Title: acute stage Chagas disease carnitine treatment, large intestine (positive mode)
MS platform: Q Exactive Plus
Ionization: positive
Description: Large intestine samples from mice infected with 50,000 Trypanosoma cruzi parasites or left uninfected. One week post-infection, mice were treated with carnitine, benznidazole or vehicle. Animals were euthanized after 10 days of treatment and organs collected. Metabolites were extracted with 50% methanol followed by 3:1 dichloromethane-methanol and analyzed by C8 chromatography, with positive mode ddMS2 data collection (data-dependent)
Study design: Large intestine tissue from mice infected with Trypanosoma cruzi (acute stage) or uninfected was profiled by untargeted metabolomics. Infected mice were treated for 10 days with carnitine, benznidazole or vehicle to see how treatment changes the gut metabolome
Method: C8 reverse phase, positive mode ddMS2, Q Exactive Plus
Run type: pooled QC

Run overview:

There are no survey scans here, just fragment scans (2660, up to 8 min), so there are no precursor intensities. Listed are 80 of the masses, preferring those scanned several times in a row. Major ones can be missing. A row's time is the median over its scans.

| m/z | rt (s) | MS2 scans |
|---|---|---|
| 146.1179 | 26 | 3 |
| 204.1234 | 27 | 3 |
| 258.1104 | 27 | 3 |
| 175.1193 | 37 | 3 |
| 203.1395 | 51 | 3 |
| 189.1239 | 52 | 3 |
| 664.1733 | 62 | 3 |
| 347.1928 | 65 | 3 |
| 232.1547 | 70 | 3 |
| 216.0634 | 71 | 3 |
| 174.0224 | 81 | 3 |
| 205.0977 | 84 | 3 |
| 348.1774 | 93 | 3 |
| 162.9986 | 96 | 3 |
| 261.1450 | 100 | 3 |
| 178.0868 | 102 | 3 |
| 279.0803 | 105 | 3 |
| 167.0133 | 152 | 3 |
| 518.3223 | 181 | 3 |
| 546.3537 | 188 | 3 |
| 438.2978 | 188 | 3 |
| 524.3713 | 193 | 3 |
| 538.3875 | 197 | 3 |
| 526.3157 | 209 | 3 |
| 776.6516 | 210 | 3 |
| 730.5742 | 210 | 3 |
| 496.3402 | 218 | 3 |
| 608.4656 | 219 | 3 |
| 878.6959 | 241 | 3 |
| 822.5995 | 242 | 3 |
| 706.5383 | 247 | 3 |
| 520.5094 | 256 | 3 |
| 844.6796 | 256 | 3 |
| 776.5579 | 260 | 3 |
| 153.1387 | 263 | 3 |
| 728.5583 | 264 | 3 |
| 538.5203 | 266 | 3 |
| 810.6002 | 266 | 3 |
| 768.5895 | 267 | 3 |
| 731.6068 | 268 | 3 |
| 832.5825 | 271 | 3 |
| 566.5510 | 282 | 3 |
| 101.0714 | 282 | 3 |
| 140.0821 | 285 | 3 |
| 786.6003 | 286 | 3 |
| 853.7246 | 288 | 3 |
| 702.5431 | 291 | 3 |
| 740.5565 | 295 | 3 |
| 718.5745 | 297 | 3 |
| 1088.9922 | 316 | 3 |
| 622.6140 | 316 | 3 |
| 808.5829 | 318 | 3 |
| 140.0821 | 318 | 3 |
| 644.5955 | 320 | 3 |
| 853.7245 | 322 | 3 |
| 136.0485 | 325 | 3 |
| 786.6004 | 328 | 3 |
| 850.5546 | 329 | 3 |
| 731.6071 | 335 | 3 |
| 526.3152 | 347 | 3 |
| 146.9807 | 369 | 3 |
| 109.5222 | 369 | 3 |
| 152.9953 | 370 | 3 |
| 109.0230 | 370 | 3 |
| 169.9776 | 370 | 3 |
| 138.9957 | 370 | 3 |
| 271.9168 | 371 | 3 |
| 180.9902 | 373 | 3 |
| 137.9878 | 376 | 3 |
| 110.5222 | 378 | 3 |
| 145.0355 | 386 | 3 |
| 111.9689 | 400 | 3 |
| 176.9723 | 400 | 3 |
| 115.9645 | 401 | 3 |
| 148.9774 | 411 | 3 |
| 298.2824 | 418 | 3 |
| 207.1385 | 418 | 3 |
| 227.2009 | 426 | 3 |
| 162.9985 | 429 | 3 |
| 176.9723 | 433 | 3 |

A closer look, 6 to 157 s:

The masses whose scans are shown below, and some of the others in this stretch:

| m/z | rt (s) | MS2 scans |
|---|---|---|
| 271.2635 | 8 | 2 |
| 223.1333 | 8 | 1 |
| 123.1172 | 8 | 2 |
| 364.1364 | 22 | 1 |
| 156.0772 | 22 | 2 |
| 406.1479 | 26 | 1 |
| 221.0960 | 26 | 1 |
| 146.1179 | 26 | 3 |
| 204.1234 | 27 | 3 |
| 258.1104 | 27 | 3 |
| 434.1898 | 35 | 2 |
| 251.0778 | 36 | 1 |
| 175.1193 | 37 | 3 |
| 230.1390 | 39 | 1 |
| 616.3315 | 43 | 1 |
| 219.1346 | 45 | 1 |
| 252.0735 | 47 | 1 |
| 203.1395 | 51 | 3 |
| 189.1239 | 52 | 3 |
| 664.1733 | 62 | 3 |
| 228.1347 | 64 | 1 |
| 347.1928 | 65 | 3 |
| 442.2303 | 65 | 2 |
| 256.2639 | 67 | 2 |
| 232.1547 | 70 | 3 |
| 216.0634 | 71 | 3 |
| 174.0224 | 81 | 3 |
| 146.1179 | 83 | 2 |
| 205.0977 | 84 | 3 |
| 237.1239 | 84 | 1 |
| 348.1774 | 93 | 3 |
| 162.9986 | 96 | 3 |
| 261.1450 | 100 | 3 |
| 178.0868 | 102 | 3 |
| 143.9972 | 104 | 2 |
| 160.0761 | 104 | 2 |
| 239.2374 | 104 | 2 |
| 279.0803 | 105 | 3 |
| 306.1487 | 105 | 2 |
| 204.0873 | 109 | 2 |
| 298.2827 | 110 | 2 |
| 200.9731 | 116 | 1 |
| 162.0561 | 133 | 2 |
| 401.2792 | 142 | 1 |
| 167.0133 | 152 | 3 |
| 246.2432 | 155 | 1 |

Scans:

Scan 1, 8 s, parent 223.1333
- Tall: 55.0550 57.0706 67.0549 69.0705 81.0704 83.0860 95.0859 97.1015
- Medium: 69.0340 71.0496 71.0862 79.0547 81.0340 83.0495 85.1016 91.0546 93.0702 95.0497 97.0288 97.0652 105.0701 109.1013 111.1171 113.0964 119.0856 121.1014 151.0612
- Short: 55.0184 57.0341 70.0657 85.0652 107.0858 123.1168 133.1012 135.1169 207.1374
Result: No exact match. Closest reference: FA 13:1;O2 ([M+H-H2O]+ 227.1642), shifted by -4.0313 (-H4). That gives C13H19O3+. The scaffold is a hypothesis.
Peak formulas, by exact mass:
  55.0184 = C3H3O+
  55.0550 = C4H7+
  57.0341 = C3H5O+
  57.0706 = C4H9+
  67.0549 = C5H7+
  69.0340 = C4H5O+
  69.0705 = C5H9+
  71.0496 = C4H7O+
  71.0862 = C5H11+
  79.0547 = C6H7+
  81.0340 = C5H5O+
  81.0704 = C6H9+
  83.0495 = C5H7O+
  83.0860 = C6H11+
  85.0652 = C5H9O+
  85.1016 = C6H13+
  91.0546 = C7H7+
  93.0702 = C7H9+
  95.0497 = C6H7O+
  95.0859 = C7H11+
  97.0288 = C5H5O2+
  97.0652 = C6H9O+
  97.1015 = C7H13+
  105.0701 = C8H9+
  107.0858 = C8H11+
  109.1013 = C8H13+
  111.1171 = C8H15+
  119.0856 = C9H11+
  121.1014 = C9H13+
  123.1168 = C9H15+
  135.1169 = C10H15+ loss of C3H4O3

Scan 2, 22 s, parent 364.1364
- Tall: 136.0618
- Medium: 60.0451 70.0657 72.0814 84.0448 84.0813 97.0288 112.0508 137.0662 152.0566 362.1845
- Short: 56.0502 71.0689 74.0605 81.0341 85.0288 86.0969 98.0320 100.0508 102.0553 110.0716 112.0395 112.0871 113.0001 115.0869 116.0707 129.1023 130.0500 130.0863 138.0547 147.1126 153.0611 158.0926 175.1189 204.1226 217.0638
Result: Low-mass fragments fit 112.0508 C4H6N3O+, 102.0553 C4H8NO2+, 97.0288 C5H5O2+, 85.0288 C4H5O2+, 84.0813 C5H10N+, 84.0448 C4H6NO+, 72.0814 C4H10N+, 70.0657 C4H8N+, 60.0451 C2H6NO+. Possible markers: 84.0813 (lysine or pipecolate immonium), 70.0657 (proline immonium). No formula scored well. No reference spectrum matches.

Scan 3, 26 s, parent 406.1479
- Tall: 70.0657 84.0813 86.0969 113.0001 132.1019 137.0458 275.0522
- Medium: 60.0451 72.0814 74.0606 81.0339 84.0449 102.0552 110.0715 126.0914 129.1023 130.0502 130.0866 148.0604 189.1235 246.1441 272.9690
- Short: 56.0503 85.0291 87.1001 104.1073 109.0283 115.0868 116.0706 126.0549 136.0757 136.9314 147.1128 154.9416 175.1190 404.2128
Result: Low-mass fragments fit 147.1128 C6H15N2O2+, 130.0866 C6H12NO2+, 130.0502 C5H8NO3+, 116.0706 C5H10NO2+, 110.0715 C5H8N3+, 104.1073 C5H14NO+, 102.0552 C4H8NO2+, 86.0969 C5H12N+, 85.0291 C4H5O2+, 84.0813 C5H10N+, 84.0449 C4H6NO+, 81.0339 C5H5O+, 74.0606 C3H8NO+, 72.0814 C4H10N+, 70.0657 C4H8N+, 60.0451 C2H6NO+, 56.0503 C3H6N+. Possible markers: 86.0969 (leucine or isoleucine immonium), 84.0813 (lysine or pipecolate immonium), 84.0449 (glutamate or glutamine fragment). No formula scored well. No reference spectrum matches.

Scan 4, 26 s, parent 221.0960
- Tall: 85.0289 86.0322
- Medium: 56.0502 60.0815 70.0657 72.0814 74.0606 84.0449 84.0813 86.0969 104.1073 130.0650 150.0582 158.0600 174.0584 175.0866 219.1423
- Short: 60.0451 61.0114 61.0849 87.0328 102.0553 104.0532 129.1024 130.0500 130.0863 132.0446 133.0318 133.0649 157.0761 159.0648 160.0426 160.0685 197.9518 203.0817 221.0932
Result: Best ion formula, uncertain: C8H17N2O3S+. The call may need more than this one scan. Confidence 0.69.
Ranked candidates for C8H16N2O3S [M+H]+:
  0.34 Alanyl-methionine, CSCCC(NC(=O)C(C)N)C(=O)O
  0.66 other
Peak formulas, by exact mass:
  56.0502 = C3H6N+
  60.0451 = C2H6NO+
  60.0815 = C3H10N+
  61.0114 = C2H5S+
  70.0657 = C4H8N+
  72.0814 = C4H10N+
  74.0606 = C3H8NO+
  84.0449 = C4H6NO+
  84.0813 = C5H10N+
  85.0289 = C4H5O2+
  86.0969 = C5H12N+
  102.0553 = C4H8NO2+
  104.0532 = C4H10NS+
  104.1073 = C5H14NO+
  129.1024 = C6H13N2O+ loss of C2H4O2S
  130.0500 = C5H8NO3+ loss of C3H9NS
  130.0863 = C6H12NO2+ loss of C2H5NOS
  133.0318 = C5H9O2S+ loss of C3H8N2O
  150.0582 = C5H12NO2S+ loss of C3H5NO
  160.0426 = C6H10NO2S+ loss of C2H7NO
  174.0584 = C7H12NO2S+ loss of CH5NO

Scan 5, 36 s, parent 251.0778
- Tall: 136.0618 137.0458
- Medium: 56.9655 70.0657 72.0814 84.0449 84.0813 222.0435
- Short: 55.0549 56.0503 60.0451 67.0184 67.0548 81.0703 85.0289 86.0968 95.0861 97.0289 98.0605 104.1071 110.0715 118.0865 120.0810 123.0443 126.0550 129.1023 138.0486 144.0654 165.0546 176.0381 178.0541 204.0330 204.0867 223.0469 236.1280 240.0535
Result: Ion formula C10H11N4O4+; adduct and structure open. This ion alone may not settle the call. Confidence 0.95.
Peak formulas, by exact mass:
  70.0657 = C4H8N+
  84.0449 = C4H6NO+
  126.0550 = C6H8NO2+
  137.0458 = C5H5N4O+

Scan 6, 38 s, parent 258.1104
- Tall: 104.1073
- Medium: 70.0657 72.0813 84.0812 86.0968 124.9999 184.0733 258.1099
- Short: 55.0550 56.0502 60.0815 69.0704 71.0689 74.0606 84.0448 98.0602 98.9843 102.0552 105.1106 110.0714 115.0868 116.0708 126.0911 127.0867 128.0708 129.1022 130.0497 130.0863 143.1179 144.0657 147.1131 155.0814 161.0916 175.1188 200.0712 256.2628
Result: Formula C10H21NO4 ([M+K]+), rings plus double bonds: 1. No structure assigned.
Peak formulas, by exact mass:
  60.0815 = C3H10N+
  70.0657 = C4H8N+
  72.0813 = C4H10N+
  84.0448 = C4H6NO+
  84.0812 = C5H10N+
  86.0968 = C5H12N+
  104.1073 = C5H14NO+
  124.9999 = C4H6KO2+
  258.1099 = C10H21KNO4+ precursor

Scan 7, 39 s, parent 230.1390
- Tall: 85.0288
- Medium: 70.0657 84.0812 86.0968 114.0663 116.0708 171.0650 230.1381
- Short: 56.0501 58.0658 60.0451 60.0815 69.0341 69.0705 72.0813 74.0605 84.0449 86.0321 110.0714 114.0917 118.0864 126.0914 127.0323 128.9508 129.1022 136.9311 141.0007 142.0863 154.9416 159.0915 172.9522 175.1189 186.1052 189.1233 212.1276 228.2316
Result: [M+H]+ of CAR 4:1, C11H19NO4 (rule-based lipid annotation).
Peak formulas, by exact mass:
  60.0451 = C2H6NO+
  60.0815 = C3H10N+
  69.0341 = C4H5O+
  70.0657 = C4H8N+
  72.0813 = C4H10N+
  84.0449 = C4H6NO+
  84.0812 = C5H10N+
  85.0288 = C4H5O2+
  86.0968 = C5H12N+
  126.0914 = C7H12NO+
  142.0863 = C7H12NO2+ loss of C4H8O2
  171.0650 = C8H11O4+ loss of C3H9N
  230.1381 = C11H20NO4+ precursor

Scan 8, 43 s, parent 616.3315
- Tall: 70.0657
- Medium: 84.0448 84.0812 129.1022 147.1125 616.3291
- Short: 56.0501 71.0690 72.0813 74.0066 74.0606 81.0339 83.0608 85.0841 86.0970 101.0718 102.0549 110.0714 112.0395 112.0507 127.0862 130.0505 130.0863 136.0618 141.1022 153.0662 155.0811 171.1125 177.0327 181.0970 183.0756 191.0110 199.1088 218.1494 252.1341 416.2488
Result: Best ion formula, uncertain: C26H46N7O10+. Confidence 0.65.
Peak formulas, by exact mass:
  70.0657 = C4H8N+
  72.0813 = C4H10N+
  84.0448 = C4H6NO+
  84.0812 = C5H10N+
  129.1022 = C6H13N2O+
  130.0863 = C6H12NO2+
  147.1125 = C6H15N2O2+
  171.1125 = C8H15N2O2+
  181.0970 = C9H13N2O2+
  199.1088 = C9H15N2O3+
  252.1341 = C12H18N3O3+
  616.3291 = C26H46N7O10+ precursor

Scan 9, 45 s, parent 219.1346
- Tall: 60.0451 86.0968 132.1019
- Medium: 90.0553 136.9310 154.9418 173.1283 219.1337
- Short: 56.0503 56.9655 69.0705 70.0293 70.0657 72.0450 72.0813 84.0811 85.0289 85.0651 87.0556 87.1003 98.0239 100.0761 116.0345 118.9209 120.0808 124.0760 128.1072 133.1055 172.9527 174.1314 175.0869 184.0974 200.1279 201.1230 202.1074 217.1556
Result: C9H18N2O4, [M+H]+: Serylleucine or an isomer (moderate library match). OCC(N)C(=O)NC(CC(C)C)C(=O)O Could also be Ser-Ile (CCC(C)C(NC(=O)C(N)CO)C(=O)O). (Organic acids and derivatives / Carboxylic acids and derivatives).
Peak formulas, by exact mass:
  60.0451 = C2H6NO+
  70.0293 = C3H4NO+
  70.0657 = C4H8N+
  72.0813 = C4H10N+
  86.0968 = C5H12N+
  87.0556 = C3H7N2O+
  90.0553 = C3H8NO2+
  128.1072 = C7H14NO+ loss of C2H5NO3
  132.1019 = C6H14NO2+ loss of C3H5NO2
  173.1283 = C8H17N2O2+ loss of CH2O2
  184.0974 = C9H14NO3+ loss of H2O + NH3
  201.1230 = C9H17N2O3+ loss of H2O
  202.1074 = C9H16NO4+ loss of NH3
  219.1337 = C9H19N2O4+ precursor

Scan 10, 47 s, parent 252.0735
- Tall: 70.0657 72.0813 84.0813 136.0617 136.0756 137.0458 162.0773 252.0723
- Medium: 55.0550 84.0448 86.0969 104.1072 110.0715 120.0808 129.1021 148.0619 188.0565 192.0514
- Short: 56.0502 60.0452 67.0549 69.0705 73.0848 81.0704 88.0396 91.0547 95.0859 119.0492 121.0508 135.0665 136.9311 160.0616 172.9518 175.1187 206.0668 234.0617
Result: Ion formula C9H10N5O4+; adduct and structure open. Confidence 0.95. Likely class: Carboxylic acids and derivatives.
Peak formulas, by exact mass:
  55.0550 = C4H7+
  56.0502 = C3H6N+
  60.0452 = C2H6NO+
  67.0549 = C5H7+
  81.0704 = C6H9+
  84.0448 = C4H6NO+
  88.0396 = C3H6NO2+
  110.0715 = C5H8N3+
  135.0665 = C6H7N4+
  137.0458 = C5H5N4O+
  148.0619 = C6H6N5+
  162.0773 = C7H8N5+ loss of C2H2O4
  188.0565 = C8H6N5O+ loss of CH2O2 + H2O
  192.0514 = C7H6N5O2+ loss of C2H4O2
  206.0668 = C8H8N5O2+ loss of CH2O2
  234.0617 = C9H8N5O3+ loss of H2O
  252.0723 = C9H10N5O4+ precursor

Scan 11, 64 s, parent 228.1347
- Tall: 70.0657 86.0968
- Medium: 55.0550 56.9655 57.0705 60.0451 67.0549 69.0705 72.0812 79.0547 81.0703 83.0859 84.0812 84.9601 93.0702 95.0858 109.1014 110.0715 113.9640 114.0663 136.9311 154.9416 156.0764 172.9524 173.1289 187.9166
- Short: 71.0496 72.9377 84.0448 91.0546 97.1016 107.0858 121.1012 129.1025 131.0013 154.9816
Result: Ion formula C10H18N3O3+; adduct and structure open. This ion alone may not settle the call. Confidence 0.98.
Peak formulas, by exact mass:
  55.0550 = C4H7+
  57.0705 = C4H9+
  60.0451 = C2H6NO+
  67.0549 = C5H7+
  69.0705 = C5H9+
  70.0657 = C4H8N+
  71.0496 = C4H7O+
  72.0812 = C4H10N+
  79.0547 = C6H7+
  81.0703 = C6H9+
  83.0859 = C6H11+
  84.0448 = C4H6NO+
  84.0812 = C5H10N+
  86.0968 = C5H12N+
  91.0546 = C7H7+
  93.0702 = C7H9+
  95.0858 = C7H11+
  97.1016 = C7H13+
  107.0858 = C8H11+
  109.1014 = C8H13+
  110.0715 = C5H8N3+
  114.0663 = C4H8N3O+
  121.1012 = C9H13+
  129.1025 = C6H13N2O+ loss of C4H5NO2
  156.0764 = C6H10N3O2+ loss of C4H8O
  173.1289 = C8H17N2O2+ loss of C2HNO

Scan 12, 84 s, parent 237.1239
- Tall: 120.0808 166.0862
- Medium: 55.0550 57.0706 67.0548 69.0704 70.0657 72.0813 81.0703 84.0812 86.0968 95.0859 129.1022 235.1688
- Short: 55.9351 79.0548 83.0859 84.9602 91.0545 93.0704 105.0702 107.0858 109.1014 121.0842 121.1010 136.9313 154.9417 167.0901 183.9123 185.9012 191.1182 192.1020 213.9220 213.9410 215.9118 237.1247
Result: Ion C12H17N2O3+, likely [M+H]+ of C12H16N2O3; structure open. Confidence 0.92. Likely class: Carboxylic acids and derivatives.
Ranked candidates for C12H16N2O3 [M+H]+:
  0.26 Ala-phe, CC(N)C(=O)NC(Cc1ccccc1)C(=O)O
  0.05 beta-Ala-Phe, NCCC(=O)NC(Cc1ccccc1)C(=O)O
  0.03 2-[[2-(methylamino)acetyl]amino]-3-phenylpropanoic acid, CNCC(=O)NC(Cc1ccccc1)C(=O)O (in silico)
  0.66 other
Peak formulas, by exact mass:
  55.0550 = C4H7+
  57.0706 = C4H9+
  67.0548 = C5H7+
  69.0704 = C5H9+
  70.0657 = C4H8N+
  72.0813 = C4H10N+
  79.0548 = C6H7+
  81.0703 = C6H9+
  83.0859 = C6H11+
  84.0812 = C5H10N+
  86.0968 = C5H12N+
  91.0545 = C7H7+
  93.0704 = C7H9+
  95.0859 = C7H11+
  105.0702 = C8H9+
  107.0858 = C8H11+
  109.1014 = C8H13+
  120.0808 = C8H10N+
  121.1010 = C9H13+
  129.1022 = C6H13N2O+
  166.0862 = C9H12NO2+ loss of C3H5NO
  191.1182 = C11H15N2O+ loss of CH2O2
  192.1020 = C11H14NO2+ loss of CH3NO
  237.1247 = C12H17N2O3+ precursor

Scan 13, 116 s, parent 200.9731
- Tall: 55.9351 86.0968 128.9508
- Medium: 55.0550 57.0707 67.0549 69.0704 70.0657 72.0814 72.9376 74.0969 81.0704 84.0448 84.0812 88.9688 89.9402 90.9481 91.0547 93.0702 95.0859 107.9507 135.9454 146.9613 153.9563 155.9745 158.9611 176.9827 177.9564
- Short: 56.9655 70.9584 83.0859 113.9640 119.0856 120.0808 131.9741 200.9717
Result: Reads as inorganic or metal-containing ion. Confidence 0.80.

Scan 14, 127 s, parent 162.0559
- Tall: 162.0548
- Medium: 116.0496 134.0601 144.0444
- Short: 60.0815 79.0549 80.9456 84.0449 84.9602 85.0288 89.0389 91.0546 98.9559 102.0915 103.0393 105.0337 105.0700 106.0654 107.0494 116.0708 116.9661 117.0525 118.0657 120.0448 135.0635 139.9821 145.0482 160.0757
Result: Ion C9H8NO2+, likely [M+H]+ of C9H7NO2; structure open. Confidence 0.90.
Peak formulas, by exact mass:
  79.0549 = C6H7+ loss of C3HNO2
  85.0288 = C4H5O2+ loss of C5H3N
  89.0389 = C7H5+ loss of C2H3NO2
  91.0546 = C7H7+ loss of C2HNO2
  105.0337 = C7H5O+ loss of C2H3NO
  106.0654 = C7H8N+ loss of C2O2
  107.0494 = C7H7O+ loss of C2HNO
  116.0496 = C8H6N+ loss of CH2O2
  118.0657 = C8H8N+ loss of CO2
  120.0448 = C7H6NO+ loss of C2H2O
  134.0601 = C8H8NO+ loss of CO
  144.0444 = C9H6NO+ loss of H2O
  162.0548 = C9H8NO2+ precursor

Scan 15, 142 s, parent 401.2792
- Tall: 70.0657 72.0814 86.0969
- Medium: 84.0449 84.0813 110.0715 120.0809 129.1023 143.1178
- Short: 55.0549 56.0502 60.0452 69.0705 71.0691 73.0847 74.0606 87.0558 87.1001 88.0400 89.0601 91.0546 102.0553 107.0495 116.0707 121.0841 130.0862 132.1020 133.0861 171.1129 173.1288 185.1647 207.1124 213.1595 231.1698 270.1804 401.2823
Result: Ion C19H37N4O5+, likely [M+H]+ of C19H36N4O5; structure open. Confidence 0.97. Likely class: Polypeptides.
Peak formulas, by exact mass:
  55.0549 = C4H7+
  56.0502 = C3H6N+
  60.0452 = C2H6NO+
  69.0705 = C5H9+
  70.0657 = C4H8N+
  72.0814 = C4H10N+
  84.0449 = C4H6NO+
  84.0813 = C5H10N+
  86.0969 = C5H12N+
  102.0553 = C4H8NO2+
  110.0715 = C5H8N3+
  116.0707 = C5H10NO2+
  120.0809 = C8H10N+
  129.1023 = C6H13N2O+
  132.1020 = C6H14NO2+
  143.1178 = C7H15N2O+
  171.1129 = C8H15N2O2+
  185.1647 = C10H21N2O+
  207.1124 = C11H15N2O2+
  213.1595 = C11H21N2O2+
  231.1698 = C11H23N2O3+

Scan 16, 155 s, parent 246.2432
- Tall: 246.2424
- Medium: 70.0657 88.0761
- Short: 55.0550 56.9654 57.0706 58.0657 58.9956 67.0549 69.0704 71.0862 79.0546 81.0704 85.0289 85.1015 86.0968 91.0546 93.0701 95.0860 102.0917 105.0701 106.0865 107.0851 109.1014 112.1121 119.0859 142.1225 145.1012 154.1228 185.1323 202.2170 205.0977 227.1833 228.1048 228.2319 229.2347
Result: Level 3: related to the [M+H]+ ion of 2,2'-(Tetradecylimino)diethanol, CCCCCCCCCCCCCCN(CCO)CCO, with -C4H8 (-56.0626 Da). So [M+H]+ of C14H31NO2. The link is tentative.
Peak formulas, by exact mass:
  55.0550 = C4H7+
  57.0706 = C4H9+
  58.0657 = C3H8N+
  69.0704 = C5H9+
  70.0657 = C4H8N+
  71.0862 = C5H11+
  85.1015 = C6H13+
  88.0761 = C4H10NO+
  102.0917 = C5H12NO+
  106.0865 = C4H12NO2+
  202.2170 = C12H28NO+ loss of C2H4O
  228.2319 = C14H30NO+ loss of H2O
  246.2424 = C14H32NO2+ precursor

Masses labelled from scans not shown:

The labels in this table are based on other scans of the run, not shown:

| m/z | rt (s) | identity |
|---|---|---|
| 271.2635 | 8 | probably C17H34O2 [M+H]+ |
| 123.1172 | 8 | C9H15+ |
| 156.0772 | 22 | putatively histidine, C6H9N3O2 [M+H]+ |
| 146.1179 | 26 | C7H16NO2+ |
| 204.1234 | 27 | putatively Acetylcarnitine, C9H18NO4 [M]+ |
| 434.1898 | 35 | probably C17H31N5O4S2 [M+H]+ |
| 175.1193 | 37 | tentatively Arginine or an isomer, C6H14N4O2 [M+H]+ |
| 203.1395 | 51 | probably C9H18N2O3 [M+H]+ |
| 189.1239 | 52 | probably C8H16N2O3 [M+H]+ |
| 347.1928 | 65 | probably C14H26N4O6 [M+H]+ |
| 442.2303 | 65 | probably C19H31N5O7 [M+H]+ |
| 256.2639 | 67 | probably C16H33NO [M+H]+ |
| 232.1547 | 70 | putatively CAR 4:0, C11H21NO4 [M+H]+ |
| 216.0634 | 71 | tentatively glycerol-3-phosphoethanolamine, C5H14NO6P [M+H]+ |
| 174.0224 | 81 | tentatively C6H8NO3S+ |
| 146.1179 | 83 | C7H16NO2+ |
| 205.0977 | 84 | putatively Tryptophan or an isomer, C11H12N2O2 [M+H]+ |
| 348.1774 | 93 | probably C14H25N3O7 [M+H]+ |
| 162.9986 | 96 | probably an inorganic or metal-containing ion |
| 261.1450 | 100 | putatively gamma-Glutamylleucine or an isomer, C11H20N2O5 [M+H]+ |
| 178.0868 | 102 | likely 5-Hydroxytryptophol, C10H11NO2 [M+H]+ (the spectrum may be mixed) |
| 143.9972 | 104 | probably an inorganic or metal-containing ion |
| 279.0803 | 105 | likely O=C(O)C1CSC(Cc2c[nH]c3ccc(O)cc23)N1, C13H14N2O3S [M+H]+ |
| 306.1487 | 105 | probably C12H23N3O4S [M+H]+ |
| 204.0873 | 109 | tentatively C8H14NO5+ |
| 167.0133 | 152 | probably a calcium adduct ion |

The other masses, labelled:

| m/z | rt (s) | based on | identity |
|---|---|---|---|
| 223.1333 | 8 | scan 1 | C13H19O3+ |
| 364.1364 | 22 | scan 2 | unknown |
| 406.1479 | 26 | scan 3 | unknown |
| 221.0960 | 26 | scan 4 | tentatively C8H17N2O3S+ |
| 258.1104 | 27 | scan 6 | probably C10H21NO4 [M+K]+ |
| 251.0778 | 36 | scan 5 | probably C10H11N4O4+ |
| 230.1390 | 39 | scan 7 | CAR 4:1, C11H19NO4 [M+H]+ |
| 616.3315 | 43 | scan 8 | tentatively C26H46N7O10+ |
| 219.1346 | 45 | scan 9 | tentatively Serylleucine or an isomer, C9H18N2O4 [M+H]+ |
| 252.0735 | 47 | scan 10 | C9H10N5O4+ |
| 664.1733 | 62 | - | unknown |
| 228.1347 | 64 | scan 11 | probably C10H18N3O3+ |
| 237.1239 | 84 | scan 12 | probably C12H16N2O3 [M+H]+ |
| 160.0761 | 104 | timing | probably [M+H-H2O]+ of the molecule that gives 178.0868 (likely 5-Hydroxytryptophol) |
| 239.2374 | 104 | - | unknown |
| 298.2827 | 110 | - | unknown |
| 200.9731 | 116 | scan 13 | probably an inorganic or metal-containing ion |
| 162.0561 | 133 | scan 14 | probably C9H7NO2 [M+H]+ |
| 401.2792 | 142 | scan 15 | probably C19H36N4O5 [M+H]+ |
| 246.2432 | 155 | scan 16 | probably C14H31NO2 [M+H]+ |

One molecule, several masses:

- At 102 s, 2 masses probably come from one molecule, likely 5-Hydroxytryptophol (C10H11NO2): 178.0868 [M+H]+ and 160.0761 [M+H-H2O]+.